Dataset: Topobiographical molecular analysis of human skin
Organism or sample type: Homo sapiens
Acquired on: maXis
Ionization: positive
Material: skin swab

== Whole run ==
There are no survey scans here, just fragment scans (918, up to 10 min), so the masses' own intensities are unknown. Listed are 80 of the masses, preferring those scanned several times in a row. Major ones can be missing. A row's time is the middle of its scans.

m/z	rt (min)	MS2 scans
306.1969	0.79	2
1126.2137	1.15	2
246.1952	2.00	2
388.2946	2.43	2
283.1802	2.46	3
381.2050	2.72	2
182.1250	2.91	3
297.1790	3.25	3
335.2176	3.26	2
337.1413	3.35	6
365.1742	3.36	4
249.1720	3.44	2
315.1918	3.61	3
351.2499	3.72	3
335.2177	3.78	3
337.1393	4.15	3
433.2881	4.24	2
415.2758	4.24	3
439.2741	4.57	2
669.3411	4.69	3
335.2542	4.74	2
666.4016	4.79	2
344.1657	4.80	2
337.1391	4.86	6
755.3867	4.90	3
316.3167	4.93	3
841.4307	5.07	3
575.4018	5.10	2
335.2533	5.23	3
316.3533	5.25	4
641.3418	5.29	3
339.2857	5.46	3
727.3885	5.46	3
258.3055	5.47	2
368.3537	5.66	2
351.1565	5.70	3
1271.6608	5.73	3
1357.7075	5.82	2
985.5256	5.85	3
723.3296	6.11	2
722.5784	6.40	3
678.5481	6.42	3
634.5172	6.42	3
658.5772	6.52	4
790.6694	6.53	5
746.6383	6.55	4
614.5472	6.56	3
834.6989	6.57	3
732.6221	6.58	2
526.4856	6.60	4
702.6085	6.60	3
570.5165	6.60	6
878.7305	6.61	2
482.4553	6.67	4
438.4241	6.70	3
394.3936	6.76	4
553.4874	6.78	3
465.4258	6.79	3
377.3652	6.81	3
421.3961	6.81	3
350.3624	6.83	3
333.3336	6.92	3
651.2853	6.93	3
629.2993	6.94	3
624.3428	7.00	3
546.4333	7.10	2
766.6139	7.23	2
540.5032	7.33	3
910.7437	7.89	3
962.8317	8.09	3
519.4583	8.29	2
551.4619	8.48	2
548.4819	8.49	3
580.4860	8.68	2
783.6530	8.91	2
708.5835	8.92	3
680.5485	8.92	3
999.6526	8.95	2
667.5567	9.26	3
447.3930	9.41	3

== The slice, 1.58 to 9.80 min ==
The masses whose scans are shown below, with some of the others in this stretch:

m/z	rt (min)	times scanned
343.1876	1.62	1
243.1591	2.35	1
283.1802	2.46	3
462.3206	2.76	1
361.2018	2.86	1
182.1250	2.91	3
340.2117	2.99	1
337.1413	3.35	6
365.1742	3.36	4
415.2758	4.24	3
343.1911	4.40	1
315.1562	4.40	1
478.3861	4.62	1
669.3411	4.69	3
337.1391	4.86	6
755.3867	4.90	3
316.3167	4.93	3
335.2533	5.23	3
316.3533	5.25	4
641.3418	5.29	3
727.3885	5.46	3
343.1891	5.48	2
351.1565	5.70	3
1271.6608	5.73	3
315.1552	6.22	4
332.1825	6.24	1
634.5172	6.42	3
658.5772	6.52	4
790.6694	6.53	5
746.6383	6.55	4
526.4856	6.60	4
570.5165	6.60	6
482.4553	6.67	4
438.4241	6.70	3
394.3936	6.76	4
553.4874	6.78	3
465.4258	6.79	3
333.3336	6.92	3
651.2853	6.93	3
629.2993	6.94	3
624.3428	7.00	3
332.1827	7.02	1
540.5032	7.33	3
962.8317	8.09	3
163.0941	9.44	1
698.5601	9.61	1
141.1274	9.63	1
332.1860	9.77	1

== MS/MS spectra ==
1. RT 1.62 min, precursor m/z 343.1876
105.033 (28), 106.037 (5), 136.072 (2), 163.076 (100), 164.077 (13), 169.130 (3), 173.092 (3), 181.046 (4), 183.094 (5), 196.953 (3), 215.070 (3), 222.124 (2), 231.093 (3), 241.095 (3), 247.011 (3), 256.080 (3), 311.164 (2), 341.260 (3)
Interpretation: Tentative composition C21H27O4+. A better scan would help confirm this.
Fragment ions: 105.033 C7H5O+; 163.076 C10H11O2+

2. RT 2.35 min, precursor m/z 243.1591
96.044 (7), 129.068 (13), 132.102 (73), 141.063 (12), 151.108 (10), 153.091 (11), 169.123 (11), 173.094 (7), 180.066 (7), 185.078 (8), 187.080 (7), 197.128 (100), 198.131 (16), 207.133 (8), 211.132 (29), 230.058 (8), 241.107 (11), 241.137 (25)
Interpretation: Tentative composition C13H23O4+. This ion alone may not settle the call. Much of the strong signal is not assigned to this ion.

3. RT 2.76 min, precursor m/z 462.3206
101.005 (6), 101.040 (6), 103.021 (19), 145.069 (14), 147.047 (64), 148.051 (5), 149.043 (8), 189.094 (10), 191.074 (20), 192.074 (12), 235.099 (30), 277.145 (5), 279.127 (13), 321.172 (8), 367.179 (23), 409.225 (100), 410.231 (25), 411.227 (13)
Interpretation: Tentative composition C27H44NO5+. Much of the strong signal is not assigned to this ion.

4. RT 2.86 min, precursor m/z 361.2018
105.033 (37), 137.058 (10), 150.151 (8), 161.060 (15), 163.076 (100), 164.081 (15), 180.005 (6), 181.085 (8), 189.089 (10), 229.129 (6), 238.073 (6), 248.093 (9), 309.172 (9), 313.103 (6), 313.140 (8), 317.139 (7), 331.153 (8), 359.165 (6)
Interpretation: Tentative composition C21H29O5+. A better scan would help confirm this.
Fragment ions: 105.033 C7H5O+; 137.058 C8H9O2+; 161.060 C10H9O2+; 163.076 C10H11O2+; 181.085 C10H13O3+; 189.089 C12H13O2+; 309.172 C17H25O5+ (C4H4 lost); 313.140 C19H21O4+; 317.139 C18H21O5+ (C3H8 lost); 331.153 C19H23O5+ (C2H6 lost)

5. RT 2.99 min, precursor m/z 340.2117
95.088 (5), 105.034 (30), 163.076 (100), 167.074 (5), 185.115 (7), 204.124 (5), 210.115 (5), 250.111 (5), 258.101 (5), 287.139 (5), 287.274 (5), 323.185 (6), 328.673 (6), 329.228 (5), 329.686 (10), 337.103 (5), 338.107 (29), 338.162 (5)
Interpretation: Tentative composition C18H30NO5+.
Fragment ions: 105.034 C7H5O+; 163.076 C10H11O2+; 185.115 C10H17O3+; 204.124 C9H18NO4+; 323.185 C18H27O5+ (NH3 lost)

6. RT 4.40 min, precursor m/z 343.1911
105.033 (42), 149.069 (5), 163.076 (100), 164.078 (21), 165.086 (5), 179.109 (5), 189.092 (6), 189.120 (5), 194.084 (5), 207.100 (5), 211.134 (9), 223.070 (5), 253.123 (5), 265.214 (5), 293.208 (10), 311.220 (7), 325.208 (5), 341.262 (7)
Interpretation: Tentative composition C21H27O4+.
Fragment ions: 105.033 C7H5O+; 163.076 C10H11O2+; 207.100 C12H15O3+; 253.123 C17H17O2+ (C4H10O2 lost)

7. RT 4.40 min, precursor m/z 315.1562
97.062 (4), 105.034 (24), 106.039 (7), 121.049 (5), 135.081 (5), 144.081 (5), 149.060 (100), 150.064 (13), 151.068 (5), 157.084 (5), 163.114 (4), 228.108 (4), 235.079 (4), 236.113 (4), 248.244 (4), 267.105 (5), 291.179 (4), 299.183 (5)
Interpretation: [M+H]+ of C19H22O4; probably Platyphyllonol, O=C(CCc1ccc(O)cc1)CC(O)CCc1ccc(O)cc1 or a near isomer. A better scan would help confirm this.
Chance of each structure for C19H22O4 [M+H]+: Platyphyllonol, O=C(CCc1ccc(O)cc1)CC(O)CCc1ccc(O)cc1: 0.30; not listed: 0.70
Fragment ions: 105.034 C7H5O+; 121.049 C4H9O4+; 135.081 C9H11O+; 149.060 C9H9O2+; 157.084 C8H13O3+

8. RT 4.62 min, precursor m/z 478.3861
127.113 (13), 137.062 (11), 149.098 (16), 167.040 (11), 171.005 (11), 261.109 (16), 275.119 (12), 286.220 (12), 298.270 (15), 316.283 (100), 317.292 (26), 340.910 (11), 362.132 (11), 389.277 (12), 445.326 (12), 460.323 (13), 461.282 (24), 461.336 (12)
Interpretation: Tentative composition C29H52NO4+. A better scan would help confirm this.

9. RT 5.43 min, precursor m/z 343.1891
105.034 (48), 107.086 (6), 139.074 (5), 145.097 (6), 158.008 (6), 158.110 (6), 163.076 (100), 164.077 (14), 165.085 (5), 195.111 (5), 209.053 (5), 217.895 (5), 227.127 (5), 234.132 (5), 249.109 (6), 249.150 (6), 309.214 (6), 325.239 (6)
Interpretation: Tentative composition C14H32O7P+. The call may need more than this one scan.
Chance of each structure for C14H31O7P [M+H]+: bis(2-butoxyethyl) 2-hydroxyethyl phosphate, CCCCOCCOP(=O)(OCCO)OCCOCCCC: 0.10; not listed: 0.90
Fragment ions: 105.034 C7H5O+; 107.086 C8H11+; 139.074 C8H11O2+; 163.076 C10H11O2+; 227.127 C12H19O4+

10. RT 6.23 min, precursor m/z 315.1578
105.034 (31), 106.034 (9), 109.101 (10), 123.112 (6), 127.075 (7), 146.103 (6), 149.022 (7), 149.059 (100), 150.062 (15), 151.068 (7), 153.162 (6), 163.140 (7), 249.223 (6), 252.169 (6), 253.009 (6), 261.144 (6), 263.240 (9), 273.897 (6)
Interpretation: Tentative composition C17H24NaO4+.
Chance of each structure for C17H24O4 [M+Na]+: 2-octanoyloxyethyl benzoate, CCCCCCCC(=O)OCCOC(=O)c1ccccc1: 0.18; 2-(2-ethylhexanoyloxy)ethyl benzoate, CCCCC(CC)C(=O)OCCOC(=O)c1ccccc1: 0.05; not listed: 0.77
Fragment ions: 105.034 C7H5O+; 109.101 C8H13+; 127.075 C7H11O2+; 149.022 C8H5O3+; 149.059 C9H9O2+; 153.162 C11H21+

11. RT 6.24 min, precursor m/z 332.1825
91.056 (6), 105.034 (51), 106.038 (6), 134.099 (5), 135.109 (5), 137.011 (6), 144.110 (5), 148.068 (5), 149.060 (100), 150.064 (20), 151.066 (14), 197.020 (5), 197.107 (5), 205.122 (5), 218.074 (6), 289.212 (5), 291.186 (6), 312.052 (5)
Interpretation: Tentative composition C19H26NO4+. A better scan would help confirm this.
Fragment ions: 105.034 C7H5O+; 149.060 C9H9O2+; 205.122 C13H17O2+

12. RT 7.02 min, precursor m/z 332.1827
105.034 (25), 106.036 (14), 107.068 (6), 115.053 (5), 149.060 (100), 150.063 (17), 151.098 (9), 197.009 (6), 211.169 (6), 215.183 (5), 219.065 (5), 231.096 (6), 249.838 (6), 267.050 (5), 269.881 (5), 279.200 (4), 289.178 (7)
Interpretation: Tentative composition C19H26NO4+. A better scan would help confirm this.
Fragment ions: 105.034 C7H5O+; 115.053 C9H7+; 149.060 C9H9O2+; 211.169 C13H23O2+; 219.065 C12H11O4+; 289.178 C18H25O3+ (HNCO lost)

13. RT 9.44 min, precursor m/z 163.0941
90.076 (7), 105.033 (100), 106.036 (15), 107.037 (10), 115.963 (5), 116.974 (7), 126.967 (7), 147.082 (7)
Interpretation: Tentative composition C6H12N4Na+. This ion alone may not settle the call. Much of the strong signal is not assigned to this ion.

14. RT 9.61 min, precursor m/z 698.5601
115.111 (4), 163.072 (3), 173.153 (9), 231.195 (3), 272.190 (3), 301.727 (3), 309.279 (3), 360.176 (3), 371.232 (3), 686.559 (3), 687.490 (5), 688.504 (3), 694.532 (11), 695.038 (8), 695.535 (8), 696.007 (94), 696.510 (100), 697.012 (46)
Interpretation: Tentative composition C40H76NO8+. A better scan would help confirm this. Much of the strong signal is not assigned to this ion.

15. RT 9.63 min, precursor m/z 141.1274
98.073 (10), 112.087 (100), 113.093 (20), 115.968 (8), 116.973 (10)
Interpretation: Tentative composition C9H17O+.
Chance of each structure for C9H16O [M+H]+: 3-nonen-2-one, CCCCCC=CC(C)=O: 0.10; not listed: 0.90

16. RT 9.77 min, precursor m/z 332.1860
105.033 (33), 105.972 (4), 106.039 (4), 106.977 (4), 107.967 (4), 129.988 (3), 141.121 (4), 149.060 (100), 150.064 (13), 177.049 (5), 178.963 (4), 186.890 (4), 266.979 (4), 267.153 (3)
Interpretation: Tentative composition C19H26NO4+. A better scan would help confirm this.
Fragment ions: 105.033 C7H5O+; 149.060 C9H9O2+

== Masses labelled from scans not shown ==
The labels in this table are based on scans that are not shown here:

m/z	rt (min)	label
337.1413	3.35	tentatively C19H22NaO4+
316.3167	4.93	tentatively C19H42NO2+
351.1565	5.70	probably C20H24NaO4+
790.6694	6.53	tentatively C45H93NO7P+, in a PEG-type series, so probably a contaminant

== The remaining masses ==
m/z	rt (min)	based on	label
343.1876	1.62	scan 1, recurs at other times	tentatively C21H27O4+ (perhaps background, or a peak's tail)
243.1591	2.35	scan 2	tentatively C13H23O4+ (the spectrum may be mixed)
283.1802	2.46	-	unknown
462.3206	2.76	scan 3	tentatively C27H44NO5+ (the spectrum may be mixed)
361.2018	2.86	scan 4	tentatively C21H29O5+
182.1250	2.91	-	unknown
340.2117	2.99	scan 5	tentatively C18H30NO5+
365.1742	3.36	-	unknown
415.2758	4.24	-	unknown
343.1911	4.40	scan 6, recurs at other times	tentatively C21H27O4+ (perhaps background, or a peak's tail)
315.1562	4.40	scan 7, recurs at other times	likely Platyphyllonol or an isomer, C19H22O4 [M+H]+ (perhaps background, or a peak's tail)
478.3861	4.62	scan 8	tentatively C29H52NO4+
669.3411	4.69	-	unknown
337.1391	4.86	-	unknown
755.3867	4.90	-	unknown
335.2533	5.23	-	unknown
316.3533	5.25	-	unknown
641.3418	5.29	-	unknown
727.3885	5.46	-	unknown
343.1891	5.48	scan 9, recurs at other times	tentatively C14H32O7P+ (perhaps background, or a peak's tail)
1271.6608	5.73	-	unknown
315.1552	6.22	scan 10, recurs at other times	tentatively C17H24NaO4+ (perhaps background, or a peak's tail)
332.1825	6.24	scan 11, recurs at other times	tentatively C19H26NO4+ (perhaps background, or a peak's tail)
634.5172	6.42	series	likely a PEG-type polymer or detergent, in a series 44.026 Da apart in neutral mass
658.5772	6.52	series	likely a PEG-type polymer or detergent, in a series 44.026 Da apart in neutral mass
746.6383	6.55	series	likely a PEG-type polymer or detergent, in a series 44.026 Da apart in neutral mass
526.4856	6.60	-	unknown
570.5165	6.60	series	likely a PEG-type polymer or detergent, in a series 44.026 Da apart in neutral mass
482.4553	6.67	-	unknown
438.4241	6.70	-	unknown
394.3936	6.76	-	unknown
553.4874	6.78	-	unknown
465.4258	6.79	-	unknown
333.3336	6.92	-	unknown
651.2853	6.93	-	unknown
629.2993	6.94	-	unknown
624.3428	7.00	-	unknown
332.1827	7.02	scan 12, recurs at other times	tentatively C19H26NO4+ (perhaps background, or a peak's tail)
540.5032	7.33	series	likely a PEG-type polymer or detergent, in a series 44.026 Da apart in neutral mass
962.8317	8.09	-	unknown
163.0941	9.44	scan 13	tentatively C6H12N4Na+ (the spectrum may be mixed)
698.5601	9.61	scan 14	tentatively C40H76NO8+ (the spectrum may be mixed)
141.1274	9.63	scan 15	tentatively C9H17O+
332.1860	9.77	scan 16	tentatively C19H26NO4+